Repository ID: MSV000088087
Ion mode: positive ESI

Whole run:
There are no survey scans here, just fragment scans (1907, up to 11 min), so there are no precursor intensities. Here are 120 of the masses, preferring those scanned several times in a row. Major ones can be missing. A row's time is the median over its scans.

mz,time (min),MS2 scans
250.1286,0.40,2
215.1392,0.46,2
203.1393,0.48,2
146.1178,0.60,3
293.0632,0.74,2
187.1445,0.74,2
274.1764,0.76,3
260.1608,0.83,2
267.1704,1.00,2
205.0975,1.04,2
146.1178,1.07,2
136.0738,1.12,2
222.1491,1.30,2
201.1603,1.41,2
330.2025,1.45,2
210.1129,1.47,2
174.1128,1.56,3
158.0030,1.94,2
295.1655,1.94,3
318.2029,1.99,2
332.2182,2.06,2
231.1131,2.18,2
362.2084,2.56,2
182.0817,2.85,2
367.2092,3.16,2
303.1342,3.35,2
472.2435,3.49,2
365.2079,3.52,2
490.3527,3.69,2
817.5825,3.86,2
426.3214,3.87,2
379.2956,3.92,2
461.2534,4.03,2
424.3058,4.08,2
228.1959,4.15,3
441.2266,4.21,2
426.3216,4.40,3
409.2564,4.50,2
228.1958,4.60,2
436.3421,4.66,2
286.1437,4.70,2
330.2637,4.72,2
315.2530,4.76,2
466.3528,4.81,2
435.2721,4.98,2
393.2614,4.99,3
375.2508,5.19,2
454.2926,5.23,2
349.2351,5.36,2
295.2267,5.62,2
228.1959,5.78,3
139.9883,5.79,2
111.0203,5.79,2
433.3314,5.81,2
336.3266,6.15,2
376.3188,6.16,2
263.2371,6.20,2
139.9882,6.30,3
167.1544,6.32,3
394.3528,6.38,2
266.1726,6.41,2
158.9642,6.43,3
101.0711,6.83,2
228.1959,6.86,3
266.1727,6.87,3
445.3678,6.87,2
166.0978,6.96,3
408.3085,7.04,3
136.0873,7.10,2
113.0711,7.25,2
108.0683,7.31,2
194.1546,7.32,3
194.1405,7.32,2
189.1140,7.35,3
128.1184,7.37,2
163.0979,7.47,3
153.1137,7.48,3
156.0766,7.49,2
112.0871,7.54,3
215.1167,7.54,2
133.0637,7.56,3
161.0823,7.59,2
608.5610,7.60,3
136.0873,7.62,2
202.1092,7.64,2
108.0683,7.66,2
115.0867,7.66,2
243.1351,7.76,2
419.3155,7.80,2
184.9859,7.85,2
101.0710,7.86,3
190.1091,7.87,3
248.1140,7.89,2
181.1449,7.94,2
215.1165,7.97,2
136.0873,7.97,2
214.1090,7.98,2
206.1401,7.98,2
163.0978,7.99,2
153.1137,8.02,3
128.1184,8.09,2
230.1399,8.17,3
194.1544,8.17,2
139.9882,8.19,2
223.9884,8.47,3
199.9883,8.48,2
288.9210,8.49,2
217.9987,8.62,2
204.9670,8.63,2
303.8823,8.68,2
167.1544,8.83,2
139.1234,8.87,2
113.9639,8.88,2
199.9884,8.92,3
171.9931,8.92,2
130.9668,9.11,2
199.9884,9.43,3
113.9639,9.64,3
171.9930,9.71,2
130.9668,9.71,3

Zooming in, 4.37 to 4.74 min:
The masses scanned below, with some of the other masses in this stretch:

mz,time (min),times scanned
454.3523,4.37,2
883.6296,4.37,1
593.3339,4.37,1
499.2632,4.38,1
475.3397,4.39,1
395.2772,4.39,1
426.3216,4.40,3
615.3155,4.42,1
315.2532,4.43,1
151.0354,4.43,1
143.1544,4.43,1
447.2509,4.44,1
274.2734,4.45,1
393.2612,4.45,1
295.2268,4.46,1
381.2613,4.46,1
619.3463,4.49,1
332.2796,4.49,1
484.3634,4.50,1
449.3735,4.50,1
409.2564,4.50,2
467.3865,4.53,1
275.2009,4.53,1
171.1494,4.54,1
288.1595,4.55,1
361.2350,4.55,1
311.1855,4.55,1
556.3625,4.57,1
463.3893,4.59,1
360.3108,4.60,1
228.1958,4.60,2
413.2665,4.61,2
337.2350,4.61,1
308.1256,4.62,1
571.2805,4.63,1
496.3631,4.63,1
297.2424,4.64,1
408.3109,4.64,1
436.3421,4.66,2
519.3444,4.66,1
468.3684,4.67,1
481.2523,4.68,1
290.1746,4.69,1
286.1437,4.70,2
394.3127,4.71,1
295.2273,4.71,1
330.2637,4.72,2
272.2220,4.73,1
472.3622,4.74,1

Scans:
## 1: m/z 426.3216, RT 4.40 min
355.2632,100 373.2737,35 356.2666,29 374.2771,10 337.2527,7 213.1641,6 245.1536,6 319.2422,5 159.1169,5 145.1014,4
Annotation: [M+NH4]+ of cholic acid (C24H40O5); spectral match. CC(CCC(=O)O)C1CCC2C3C(O)CC4CC(O)CCC4(C)C3CC(O)C12C.
Peak formulas, by exact mass: 373.2737 C24H37O3+ (2 H2O + NH3 lost) | 355.2632 C24H35O2+ | 337.2527 C24H33O+ | 213.1641 C16H21+ | 159.1169 C12H15+ | 145.1014 C11H13+

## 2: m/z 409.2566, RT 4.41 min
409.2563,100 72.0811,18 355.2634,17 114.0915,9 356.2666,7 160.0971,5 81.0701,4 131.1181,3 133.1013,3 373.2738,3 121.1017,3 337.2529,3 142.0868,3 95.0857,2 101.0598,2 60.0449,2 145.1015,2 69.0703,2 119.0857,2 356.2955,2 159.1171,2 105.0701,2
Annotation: Ion formula probably C21H38NaO6+. Another ion of the same compound would help confirm this.

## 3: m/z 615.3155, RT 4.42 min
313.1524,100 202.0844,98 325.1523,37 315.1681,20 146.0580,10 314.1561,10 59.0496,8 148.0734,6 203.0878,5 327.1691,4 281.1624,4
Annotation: Likely Urobilinogen, CCC1=C(C)C(Cc2[nH]c(Cc3[nH]c(CC4NC(=O)C(C)=C4CC)c(C)c3CCC(=O)O)c(CCC(=O)O)c2C)NC1=O (C33H44N4O6, [M+Na]+).
Chance of each structure for C33H44N4O6 [M+Na]+: Urobilinogen, CCC1=C(C)C(Cc2[nH]c(Cc3[nH]c(CC4NC(=O)C(C)=C4CC)c(C)c3CCC(=O)O)c(CCC(=O)O)c2C)NC1=O (72%) | CCC1=C(C)C(Cc2[nH]c(Cc3[nH]c(CC4NC(=O)C(CC)=C4C)c(C)c3CCC(=O)O)c(CCC(=O)O)c2C)NC1=O (8%) | none of these (20%)
Peak formulas, by exact mass: 327.1691 C17H24N2NaO3+ | 325.1523 C17H22N2NaO3+ | 315.1681 C16H24N2NaO3+ | 313.1524 C16H22N2NaO3+ | 281.1624 C16H22N2NaO+ | 202.0844 C10H13NNaO2+ | 148.0734 C7H11NNaO+ | 146.0580 C7H9NNaO+ | 59.0496 C3H7O+

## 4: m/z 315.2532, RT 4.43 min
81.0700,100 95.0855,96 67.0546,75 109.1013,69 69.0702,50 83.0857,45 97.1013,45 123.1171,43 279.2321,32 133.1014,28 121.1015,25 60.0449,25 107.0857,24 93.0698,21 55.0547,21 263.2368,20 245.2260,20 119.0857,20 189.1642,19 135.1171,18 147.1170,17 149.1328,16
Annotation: C18H35O4+; most likely C18H34O4 as [M+H]+. No structure assigned. Class: Fatty Acyls.
Peak formulas, by exact mass: 279.2321 C18H31O2+ (2 H2O lost) | 149.1328 C11H17+ | 147.1170 C11H15+ | 135.1171 C10H15+ | 133.1014 C10H13+ | 123.1171 C9H15+ | 121.1015 C9H13+ | 119.0857 C9H11+ | 109.1013 C8H13+ | 107.0857 C8H11+ | 97.1013 C7H13+ | 95.0855 C7H11+ | 93.0698 C7H9+ | 83.0857 C6H11+ | 81.0700 C6H9+ | 69.0702 C5H9+ | 67.0546 C5H7+ | 55.0547 C4H7+

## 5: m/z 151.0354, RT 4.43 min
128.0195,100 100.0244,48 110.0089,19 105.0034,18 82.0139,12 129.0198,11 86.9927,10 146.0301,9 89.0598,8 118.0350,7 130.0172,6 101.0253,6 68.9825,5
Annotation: Likely magnesium adduct ion: MgC5H7N2O2+.

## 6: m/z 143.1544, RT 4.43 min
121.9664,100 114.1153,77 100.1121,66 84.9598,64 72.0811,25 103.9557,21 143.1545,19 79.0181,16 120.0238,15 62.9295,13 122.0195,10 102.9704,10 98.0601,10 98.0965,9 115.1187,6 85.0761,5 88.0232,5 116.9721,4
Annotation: C8H19N2+; most likely C8H18N2 as [M+H]+. No structure assigned. Much of the strong signal is not assigned to this ion.

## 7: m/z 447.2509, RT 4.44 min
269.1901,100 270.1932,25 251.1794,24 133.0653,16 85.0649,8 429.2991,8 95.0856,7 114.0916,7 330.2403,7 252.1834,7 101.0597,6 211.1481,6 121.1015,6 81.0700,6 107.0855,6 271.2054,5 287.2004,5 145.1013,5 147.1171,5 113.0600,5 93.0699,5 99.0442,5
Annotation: Comes out with scan 1, and the two masses fit one molecule, C24H40O5, as [M+NH4]+ there and [M+K]+ here. The ion is then C24H40KO5+.

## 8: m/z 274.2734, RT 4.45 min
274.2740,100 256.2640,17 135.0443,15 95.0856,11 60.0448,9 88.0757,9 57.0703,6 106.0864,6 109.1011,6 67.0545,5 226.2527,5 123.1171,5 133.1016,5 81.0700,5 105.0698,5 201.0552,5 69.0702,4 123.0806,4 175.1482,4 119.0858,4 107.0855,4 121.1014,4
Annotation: Ion formula probably C16H36NO2+. This scan alone may not settle the call.
Chance of each structure: Lauryldiethanolamine, CCCCCCCCCCCCN(CCO)CCO as [M+H]+ (16%) | Palmitic acid, CCCCCCCCCCCCCCCC(=O)O as [M+NH4]+ (7%) | none of these (77%)
Peak formulas, by exact mass: 274.2740 precursor | 256.2640 C16H34NO+ (H2O lost) | 226.2527 C15H32N+ (CH4O2 lost) | 123.1171 C9H15+ | 121.1014 C9H13+ | 109.1011 C8H13+ | 107.0855 C8H11+ | 106.0864 C4H12NO2+ | 95.0856 C7H11+ | 88.0757 C4H10NO+ | 81.0700 C6H9+ | 69.0702 C5H9+ | 67.0545 C5H7+ | 60.0448 C2H6NO+ | 57.0703 C4H9+

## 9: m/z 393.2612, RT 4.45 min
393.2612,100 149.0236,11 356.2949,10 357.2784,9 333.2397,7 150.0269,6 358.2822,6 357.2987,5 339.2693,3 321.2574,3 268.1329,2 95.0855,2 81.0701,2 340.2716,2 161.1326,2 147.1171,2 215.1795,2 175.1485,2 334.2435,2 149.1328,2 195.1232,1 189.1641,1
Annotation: The ion is C21H38NaO5+. This scan alone may not settle the call.

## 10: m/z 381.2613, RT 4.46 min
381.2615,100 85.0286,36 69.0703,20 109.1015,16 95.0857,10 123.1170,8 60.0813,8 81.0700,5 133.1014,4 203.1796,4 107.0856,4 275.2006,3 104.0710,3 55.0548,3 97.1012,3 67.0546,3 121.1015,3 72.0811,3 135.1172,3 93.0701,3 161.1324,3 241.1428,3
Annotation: Ion formula probably C20H38NaO5+. Another ion of the same compound would help confirm this.
Peak formulas, by exact mass: 381.2615 precursor | 275.2006 C18H27O2+ | 203.1796 C15H23+ | 161.1324 C12H17+ | 135.1172 C10H15+ | 133.1014 C10H13+ | 123.1170 C9H15+ | 121.1015 C9H13+ | 109.1015 C8H13+ | 107.0856 C8H11+ | 97.1012 C7H13+ | 95.0857 C7H11+ | 93.0701 C7H9+ | 85.0286 C4H5O2+ | 81.0700 C6H9+ | 69.0703 C5H9+ | 67.0546 C5H7+ | 55.0548 C4H7+

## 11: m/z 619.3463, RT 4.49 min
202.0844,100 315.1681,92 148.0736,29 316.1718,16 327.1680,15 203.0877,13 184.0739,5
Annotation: Likely Stercobilinogen, CCC1C(=O)NC(Cc2[nH]c(Cc3[nH]c(CC4NC(=O)C(C)C4CC)c(C)c3CCC(=O)O)c(CCC(=O)O)c2C)C1C (C33H48N4O6, [M+Na]+).
Chance of each structure for C33H48N4O6 [M+Na]+: Stercobilinogen, CCC1C(=O)NC(Cc2[nH]c(Cc3[nH]c(CC4NC(=O)C(C)C4CC)c(C)c3CCC(=O)O)c(CCC(=O)O)c2C)C1C (76%) | none of these (24%)
Peak formulas, by exact mass: 327.1680 C17H24N2NaO3+ | 315.1681 C16H24N2NaO3+ | 202.0844 C10H13NNaO2+ | 148.0736 C7H11NNaO+

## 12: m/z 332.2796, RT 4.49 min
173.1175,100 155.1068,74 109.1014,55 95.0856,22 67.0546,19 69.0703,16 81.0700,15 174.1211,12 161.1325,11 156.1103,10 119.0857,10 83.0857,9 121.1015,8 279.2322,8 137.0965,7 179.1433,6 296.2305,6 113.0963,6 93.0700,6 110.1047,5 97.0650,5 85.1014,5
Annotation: Elutes with scan 4, and together they fit one molecule, C18H34O4, as [M+H]+ there and [M+NH4]+ here. The ion is then C18H38NO4+.
Peak formulas, by exact mass: 279.2322 C18H31O2+ (2 H2O + NH3 lost) | 179.1433 C12H19O+ | 173.1175 C9H17O3+ | 161.1325 C12H17+ | 155.1068 C9H15O2+ | 137.0965 C9H13O+ | 121.1015 C9H13+ | 119.0857 C9H11+ | 113.0963 C7H13O+ | 109.1014 C8H13+ | 97.0650 C6H9O+ | 95.0856 C7H11+ | 93.0700 C7H9+ | 85.1014 C6H13+ | 83.0857 C6H11+ | 81.0700 C6H9+ | 69.0703 C5H9+ | 67.0546 C5H7+

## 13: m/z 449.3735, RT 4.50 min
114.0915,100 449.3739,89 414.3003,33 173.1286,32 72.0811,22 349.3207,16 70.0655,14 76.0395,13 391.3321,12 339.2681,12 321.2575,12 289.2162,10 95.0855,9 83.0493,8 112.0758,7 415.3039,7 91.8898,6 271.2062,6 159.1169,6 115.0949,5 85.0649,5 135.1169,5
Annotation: Ion formula probably C27H49N2O3+. Another ion of the same compound would help confirm this.
Peak formulas, by exact mass: 449.3739 precursor | 391.3321 C24H43N2O2+ (C3H6O lost) | 339.2681 C24H35O+ | 321.2575 C24H33+ | 289.2162 C19H29O2+ | 173.1286 C8H17N2O2+ | 159.1169 C12H15+ | 135.1169 C10H15+ | 114.0915 C6H12NO+ | 112.0758 C6H10NO+ | 95.0855 C7H11+ | 85.0649 C5H9O+ | 83.0493 C5H7O+ | 76.0395 C2H6NO2+ | 72.0811 C4H10N+ | 70.0655 C4H8N+

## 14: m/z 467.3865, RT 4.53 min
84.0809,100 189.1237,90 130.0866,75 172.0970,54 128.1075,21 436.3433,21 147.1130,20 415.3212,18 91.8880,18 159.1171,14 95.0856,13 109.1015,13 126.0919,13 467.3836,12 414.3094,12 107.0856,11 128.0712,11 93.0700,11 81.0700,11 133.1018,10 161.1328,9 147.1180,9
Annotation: Fragments with one fitting formula: 172.0970 C8H14NO3+, 161.1328 C12H17+, 159.1171 C12H15+, 147.1130 C6H15N2O2+, 133.1018 C10H13+, 130.0866 C6H12NO2+, 128.1075 C7H14NO+, 128.0712 C6H10NO2+, 126.0919 C7H12NO+, 109.1015 C8H13+, 107.0856 C8H11+, 95.0856 C7H11+, 93.0700 C7H9+, 84.0809 C5H10N+, 81.0700 C6H9+. Often a marker: 84.0809 (lysine or pipecolate immonium); isomers are possible. Formula: undetermined. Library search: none.

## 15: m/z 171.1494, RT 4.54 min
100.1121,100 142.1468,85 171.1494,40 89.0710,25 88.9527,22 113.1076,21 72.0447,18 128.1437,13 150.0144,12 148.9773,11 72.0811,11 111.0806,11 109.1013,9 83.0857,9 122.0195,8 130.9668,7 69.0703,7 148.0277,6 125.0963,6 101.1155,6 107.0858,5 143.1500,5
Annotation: C9H19N2O+; most likely C9H18N2O as [M+H]+. No structure assigned.
Peak formulas, by exact mass: 171.1494 precursor | 128.1437 C8H18N+ (HNCO lost) | 125.0963 C8H13O+ (CH6N2 lost) | 113.1076 C6H13N2+ (C3H6O lost) | 111.0806 C7H11O+ (C2H8N2 lost) | 109.1013 C8H13+ (CH6N2O lost) | 107.0858 C8H11+ | 100.1121 C6H14N+ (C3H5NO lost) | 89.0710 C3H9N2O+ (C6H10 lost) | 83.0857 C6H11+ (C3H8N2O lost) | 72.0811 C4H10N+ (C5H9NO lost) | 72.0447 C3H6NO+ (C6H13N lost) | 69.0703 C5H9+

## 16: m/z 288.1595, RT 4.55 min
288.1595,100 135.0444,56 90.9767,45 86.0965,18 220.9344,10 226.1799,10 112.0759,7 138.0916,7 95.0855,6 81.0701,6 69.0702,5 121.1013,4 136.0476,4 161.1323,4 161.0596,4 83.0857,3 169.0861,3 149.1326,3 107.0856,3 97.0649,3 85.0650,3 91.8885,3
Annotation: Likely Piperanine, O=C(C=CCCc1ccc2c(c1)OCO2)N1CCCCC1 (C17H21NO3, [M+H]+).
Chance of each structure for C17H21NO3 [M+H]+: Piperanine, O=C(C=CCCc1ccc2c(c1)OCO2)N1CCCCC1 (83%) | none of these (17%)
Peak formulas, by exact mass: 288.1595 precursor | 169.0861 C9H13O3+ | 161.1323 C12H17+ | 161.0596 C10H9O2+ | 149.1326 C11H17+ | 138.0916 C8H12NO+ | 135.0444 C8H7O2+ methylenedioxybenzyl or methoxybenzoyl | 121.1013 C9H13+ | 112.0759 C6H10NO+ | 107.0856 C8H11+ | 97.0649 C6H9O+ | 95.0855 C7H11+ | 86.0965 C5H12N+ | 85.0650 C5H9O+ | 83.0857 C6H11+ | 81.0701 C6H9+ | 69.0702 C5H9+

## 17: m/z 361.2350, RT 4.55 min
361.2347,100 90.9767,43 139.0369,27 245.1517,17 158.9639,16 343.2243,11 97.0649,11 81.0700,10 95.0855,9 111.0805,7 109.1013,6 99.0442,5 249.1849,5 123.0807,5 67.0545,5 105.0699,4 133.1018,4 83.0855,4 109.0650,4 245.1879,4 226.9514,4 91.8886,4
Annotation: Ion formula probably C20H34NaO4+.
Chance of each structure for C20H34O4 [M+Na]+: Nuapapuin a methyl ester, COC(=O)C(C)C1CCC(C)(CCC2=C(C)CCCC2(C)C)OO1 (14%) | none of these (86%)
Peak formulas, by exact mass: 361.2347 precursor | 343.2243 C20H32NaO3+ (H2O lost) | 249.1849 C16H25O2+ | 245.1879 C15H26NaO+ | 245.1517 C14H22NaO2+ | 139.0369 C5H8NaO3+ | 133.1018 C10H13+ | 123.0807 C8H11O+ | 111.0805 C7H11O+ | 109.1013 C8H13+ | 109.0650 C7H9O+ | 105.0699 C8H9+ | 99.0442 C5H7O2+ | 97.0649 C6H9O+ | 95.0855 C7H11+ | 83.0855 C6H11+ | 81.0700 C6H9+ | 67.0545 C5H7+

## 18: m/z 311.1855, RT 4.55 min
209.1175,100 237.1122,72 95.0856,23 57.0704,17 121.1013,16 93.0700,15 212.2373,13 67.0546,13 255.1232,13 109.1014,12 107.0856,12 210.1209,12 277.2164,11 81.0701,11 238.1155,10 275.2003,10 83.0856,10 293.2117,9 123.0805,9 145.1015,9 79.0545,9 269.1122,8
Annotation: C17H27O5+; most likely C17H26O5 as [M+H]+. No structure assigned.
Peak formulas, by exact mass: 255.1232 C13H19O5+ (C4H8 lost) | 237.1122 C13H17O4+ (C4H10O lost) | 209.1175 C12H17O3+ | 145.1015 C11H13+ | 123.0805 C8H11O+ | 121.1013 C9H13+ | 109.1014 C8H13+ | 107.0856 C8H11+ | 95.0856 C7H11+ | 93.0700 C7H9+ | 83.0856 C6H11+ | 81.0701 C6H9+ | 79.0545 C6H7+ | 67.0546 C5H7+ | 57.0704 C4H9+

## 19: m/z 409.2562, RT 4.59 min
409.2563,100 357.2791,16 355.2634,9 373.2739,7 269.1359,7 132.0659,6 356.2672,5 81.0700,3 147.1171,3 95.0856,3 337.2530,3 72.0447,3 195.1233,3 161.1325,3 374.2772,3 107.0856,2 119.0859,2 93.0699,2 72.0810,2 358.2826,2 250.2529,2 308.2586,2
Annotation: The ion is C21H38NaO6+. Another ion of the same compound would help confirm this.

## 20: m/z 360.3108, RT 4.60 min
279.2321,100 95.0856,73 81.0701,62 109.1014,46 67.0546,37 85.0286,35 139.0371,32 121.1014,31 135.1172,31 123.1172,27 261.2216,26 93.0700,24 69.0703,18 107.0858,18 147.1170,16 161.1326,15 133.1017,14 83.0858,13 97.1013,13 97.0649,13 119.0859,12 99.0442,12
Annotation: C20H42NO4+; most likely C20H38O4 as [M+NH4]+. No structure assigned.
Peak formulas, by exact mass: 279.2321 C18H31O2+ | 261.2216 C18H29O+ | 161.1326 C12H17+ | 147.1170 C11H15+ | 135.1172 C10H15+ | 133.1017 C10H13+ | 123.1172 C9H15+ | 121.1014 C9H13+ | 119.0859 C9H11+ | 109.1014 C8H13+ | 107.0858 C8H11+ | 99.0442 C5H7O2+ | 97.1013 C7H13+ | 97.0649 C6H9O+ | 95.0856 C7H11+ | 93.0700 C7H9+ | 85.0286 C4H5O2+ | 83.0858 C6H11+ | 81.0701 C6H9+ | 69.0703 C5H9+ | 67.0546 C5H7+

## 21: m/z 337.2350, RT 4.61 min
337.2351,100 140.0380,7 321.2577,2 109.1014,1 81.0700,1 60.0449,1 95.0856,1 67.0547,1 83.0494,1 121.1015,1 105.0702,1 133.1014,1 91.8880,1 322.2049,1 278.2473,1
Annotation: The ion is C18H34NaO4+. Another ion of the same compound would help confirm this.

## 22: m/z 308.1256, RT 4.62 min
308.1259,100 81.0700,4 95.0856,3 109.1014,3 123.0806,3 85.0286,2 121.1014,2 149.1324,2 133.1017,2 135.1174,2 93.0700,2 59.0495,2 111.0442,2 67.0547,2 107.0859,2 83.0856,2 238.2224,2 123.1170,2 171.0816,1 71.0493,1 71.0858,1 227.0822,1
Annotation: Ion formula probably C17H19NNaO3+. This scan alone may not settle the call.
Chance of each structure for C17H19NO3 [M+Na]+: C=CCn1c(CCC(=O)O)ccc1-c1ccc(OC)cc1 (10%) | 1-(4-aminophenyl)-3-(2,3-dimethoxyphenyl)propan-1-one, COc1cccc(CCC(=O)c2ccc(N)cc2)c1OC (5%) | none of these (85%)
Peak formulas, by exact mass: 308.1259 precursor | 171.0816 C12H11O+ | 149.1324 C11H17+ | 135.1174 C10H15+ | 133.1017 C10H13+ | 123.1170 C9H15+ | 123.0806 C8H11O+ | 121.1014 C9H13+ | 111.0442 C6H7O2+ | 109.1014 C8H13+ | 107.0859 C8H11+ | 95.0856 C7H11+ | 93.0700 C7H9+ | 85.0286 C4H5O2+ | 83.0856 C6H11+ | 81.0700 C6H9+ | 71.0858 C5H11+ | 71.0493 C4H7O+ | 67.0547 C5H7+ | 59.0495 C3H7O+

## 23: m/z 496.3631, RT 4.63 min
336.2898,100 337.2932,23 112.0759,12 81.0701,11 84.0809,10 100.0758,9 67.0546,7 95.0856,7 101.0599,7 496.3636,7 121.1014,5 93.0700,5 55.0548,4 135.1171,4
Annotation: Ion formula probably C28H50NO6+. Another ion of the same compound would help confirm this.
Peak formulas, by exact mass: 496.3636 precursor | 336.2898 C21H38NO2+ | 135.1171 C10H15+ | 121.1014 C9H13+ | 101.0599 C5H9O2+ | 95.0856 C7H11+ | 93.0700 C7H9+ | 81.0701 C6H9+ | 67.0546 C5H7+ | 55.0548 C4H7+

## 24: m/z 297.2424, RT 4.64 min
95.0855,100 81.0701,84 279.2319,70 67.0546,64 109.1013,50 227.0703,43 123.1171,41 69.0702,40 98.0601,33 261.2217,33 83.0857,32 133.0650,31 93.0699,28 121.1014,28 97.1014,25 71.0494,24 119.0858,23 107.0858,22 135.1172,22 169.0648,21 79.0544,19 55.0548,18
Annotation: Tentatively the lipid FA 18:1;O2 (C18H34O4, [M+H-H2O]+).
Peak formulas, by exact mass: 279.2319 C18H31O2+ (H2O lost) | 261.2217 C18H29O+ (2 H2O lost) | 135.1172 C10H15+ | 133.0650 C9H9O+ | 123.1171 C9H15+ | 121.1014 C9H13+ | 119.0858 C9H11+ | 109.1013 C8H13+ | 107.0858 C8H11+ | 97.1014 C7H13+ | 95.0855 C7H11+ | 93.0699 C7H9+ | 83.0857 C6H11+ | 81.0701 C6H9+ | 79.0544 C6H7+ | 71.0494 C4H7O+ | 69.0702 C5H9+ | 67.0546 C5H7+ | 55.0548 C4H7+

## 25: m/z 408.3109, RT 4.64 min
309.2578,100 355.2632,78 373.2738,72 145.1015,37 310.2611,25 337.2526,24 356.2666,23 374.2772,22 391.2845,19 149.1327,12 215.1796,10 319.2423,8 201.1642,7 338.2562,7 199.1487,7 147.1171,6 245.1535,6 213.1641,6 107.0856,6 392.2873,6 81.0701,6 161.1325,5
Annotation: C24H38O4, [M+NH4]+: 12-Ketolithocholic acid or an isomer (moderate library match). CC(CCC(=O)O)C1CCC2C3CCC4CC(O)CCC4(C)C3CC(=O)C12C.
Peak formulas, by exact mass: 391.2845 C24H39O4+ (NH3 lost) | 373.2738 C24H37O3+ (H2O + NH3 lost) | 355.2632 C24H35O2+ (2 H2O + NH3 lost) | 337.2526 C24H33O+ | 309.2578 C23H33+ | 215.1796 C16H23+ | 213.1641 C16H21+ | 201.1642 C15H21+ | 199.1487 C15H19+ | 161.1325 C12H17+ | 149.1327 C11H17+ | 147.1171 C11H15+ | 145.1015 C11H13+ | 107.0856 C8H11+ | 81.0701 C6H9+

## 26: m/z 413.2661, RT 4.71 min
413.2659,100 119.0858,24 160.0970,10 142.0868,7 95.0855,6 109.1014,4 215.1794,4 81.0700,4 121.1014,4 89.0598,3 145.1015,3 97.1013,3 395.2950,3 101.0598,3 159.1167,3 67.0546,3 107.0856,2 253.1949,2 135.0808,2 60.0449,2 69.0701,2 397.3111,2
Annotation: Elutes with scan 25, and the two masses fit one molecule, C24H38O4, as [M+NH4]+ there and [M+Na]+ here. The ion is then C24H38NaO4+.
Chance of each structure for C24H38O4 [M+Na]+: CC(CCC(=O)O)C1CCC2C3CC(=O)C4CC(O)CCC4(C)C3CCC12C (7%) | 3a,7k-chenodeoxy-cholic-acid, CC(CCC(=O)O)C1CCC2C3C(=O)CC4CC(O)CCC4(C)C3CCC12C (6%) | 12-Ketolithocholic acid, CC(CCC(=O)O)C1CCC2C3CCC4CC(O)CCC4(C)C3CC(=O)C12C (4%) | COC(=O)CC(C)C1CCC2C3C(O)CC4CC(=O)CCC4(C)C3CCC12C (3%) | none of these (80%)
Peak formulas, by exact mass: 413.2659 precursor | 253.1949 C19H25+ | 215.1794 C16H23+ | 159.1167 C12H15+ | 145.1015 C11H13+ | 135.0808 C9H11O+ | 121.1014 C9H13+ | 119.0858 C9H11+ | 109.1014 C8H13+ | 107.0856 C8H11+ | 101.0598 C5H9O2+ | 97.1013 C7H13+ | 95.0855 C7H11+ | 81.0700 C6H9+ | 69.0701 C5H9+ | 67.0546 C5H7+

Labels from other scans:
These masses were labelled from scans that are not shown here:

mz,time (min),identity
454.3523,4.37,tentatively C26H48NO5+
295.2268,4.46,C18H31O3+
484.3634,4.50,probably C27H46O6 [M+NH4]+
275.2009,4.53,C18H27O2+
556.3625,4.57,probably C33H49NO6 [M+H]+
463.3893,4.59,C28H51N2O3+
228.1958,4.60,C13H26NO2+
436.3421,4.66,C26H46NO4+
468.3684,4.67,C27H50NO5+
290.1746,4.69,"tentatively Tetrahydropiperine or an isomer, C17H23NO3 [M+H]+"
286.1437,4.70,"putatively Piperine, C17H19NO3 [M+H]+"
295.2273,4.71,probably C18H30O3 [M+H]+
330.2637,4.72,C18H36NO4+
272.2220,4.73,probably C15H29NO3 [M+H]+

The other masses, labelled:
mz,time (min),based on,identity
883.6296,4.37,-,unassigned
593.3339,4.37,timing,probably [M+H]+ of the molecule that gives 615.3155 (likely Urobilinogen)
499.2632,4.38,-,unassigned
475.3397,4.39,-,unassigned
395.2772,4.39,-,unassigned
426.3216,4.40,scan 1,"putatively cholic acid, C24H40O5 [M+NH4]+"
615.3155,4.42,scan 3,"likely Urobilinogen, C33H44N4O6 [M+Na]+"
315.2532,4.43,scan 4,probably C18H34O4 [M+H]+
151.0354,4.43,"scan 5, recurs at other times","probably a magnesium adduct ion (perhaps background, or a peak's tail)"
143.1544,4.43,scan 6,probably C8H18N2 [M+H]+ (the spectrum may be mixed)
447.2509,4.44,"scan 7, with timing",probably [M+K]+ of the molecule that gives 426.3216 (putatively cholic acid)
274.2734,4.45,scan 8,tentatively C16H36NO2+
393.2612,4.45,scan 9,probably C21H38NaO5+
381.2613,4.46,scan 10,tentatively C20H38NaO5+
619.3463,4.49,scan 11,"likely Stercobilinogen, C33H48N4O6 [M+Na]+"
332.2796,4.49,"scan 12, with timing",probably [M+NH4]+ of the molecule that gives 315.2532 (C18H34O4)
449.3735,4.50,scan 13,tentatively C27H49N2O3+
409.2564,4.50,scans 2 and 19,tentatively C21H38NaO6+
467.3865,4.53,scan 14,unassigned
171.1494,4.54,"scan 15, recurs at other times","probably C9H18N2O [M+H]+ (perhaps background, or a peak's tail)"
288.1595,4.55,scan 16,"likely Piperanine, C17H21NO3 [M+H]+"
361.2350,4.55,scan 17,tentatively C20H34NaO4+
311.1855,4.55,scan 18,probably C17H26O5 [M+H]+
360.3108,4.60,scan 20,probably C20H38O4 [M+NH4]+
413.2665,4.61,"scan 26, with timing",probably [M+Na]+ of the molecule that gives 408.3109 (tentatively 12-Ketolithocholic acid or an isomer)
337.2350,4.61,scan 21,probably C18H34NaO4+
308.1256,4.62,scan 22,tentatively C17H19NNaO3+
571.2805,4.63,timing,probably [2M+H]+ of the molecule that gives 286.1437 (putatively Piperine)
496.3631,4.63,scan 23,tentatively C28H50NO6+
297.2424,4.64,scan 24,"tentatively FA 18:1;O2, C18H34O4 [M+H-H2O]+"
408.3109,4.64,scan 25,"tentatively 12-Ketolithocholic acid or an isomer, C24H38O4 [M+NH4]+"
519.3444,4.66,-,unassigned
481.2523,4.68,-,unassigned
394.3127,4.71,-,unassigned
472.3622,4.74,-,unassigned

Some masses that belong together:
- At 4.40 min, 2 masses probably come from one molecule, putatively cholic acid (C24H40O5): 426.3216 [M+NH4]+ and 447.2509 [M+K]+.
- At 4.42 min, 2 masses probably come from one molecule, likely Urobilinogen (C33H44N4O6): 615.3155 [M+Na]+ and 593.3339 [M+H]+.
- At 4.43 min, 2 masses probably come from one molecule, C18H34O4: 315.2532 [M+H]+ and 332.2796 [M+NH4]+.
- At 4.64 min, 2 masses probably come from one molecule, tentatively 12-Ketolithocholic acid or an isomer (C24H38O4): 408.3109 [M+NH4]+ and 413.2665 [M+Na]+.
- At 4.70 min, 2 masses probably come from one molecule, putatively Piperine (C17H19NO3): 286.1437 [M+H]+ and 571.2805 [2M+H]+.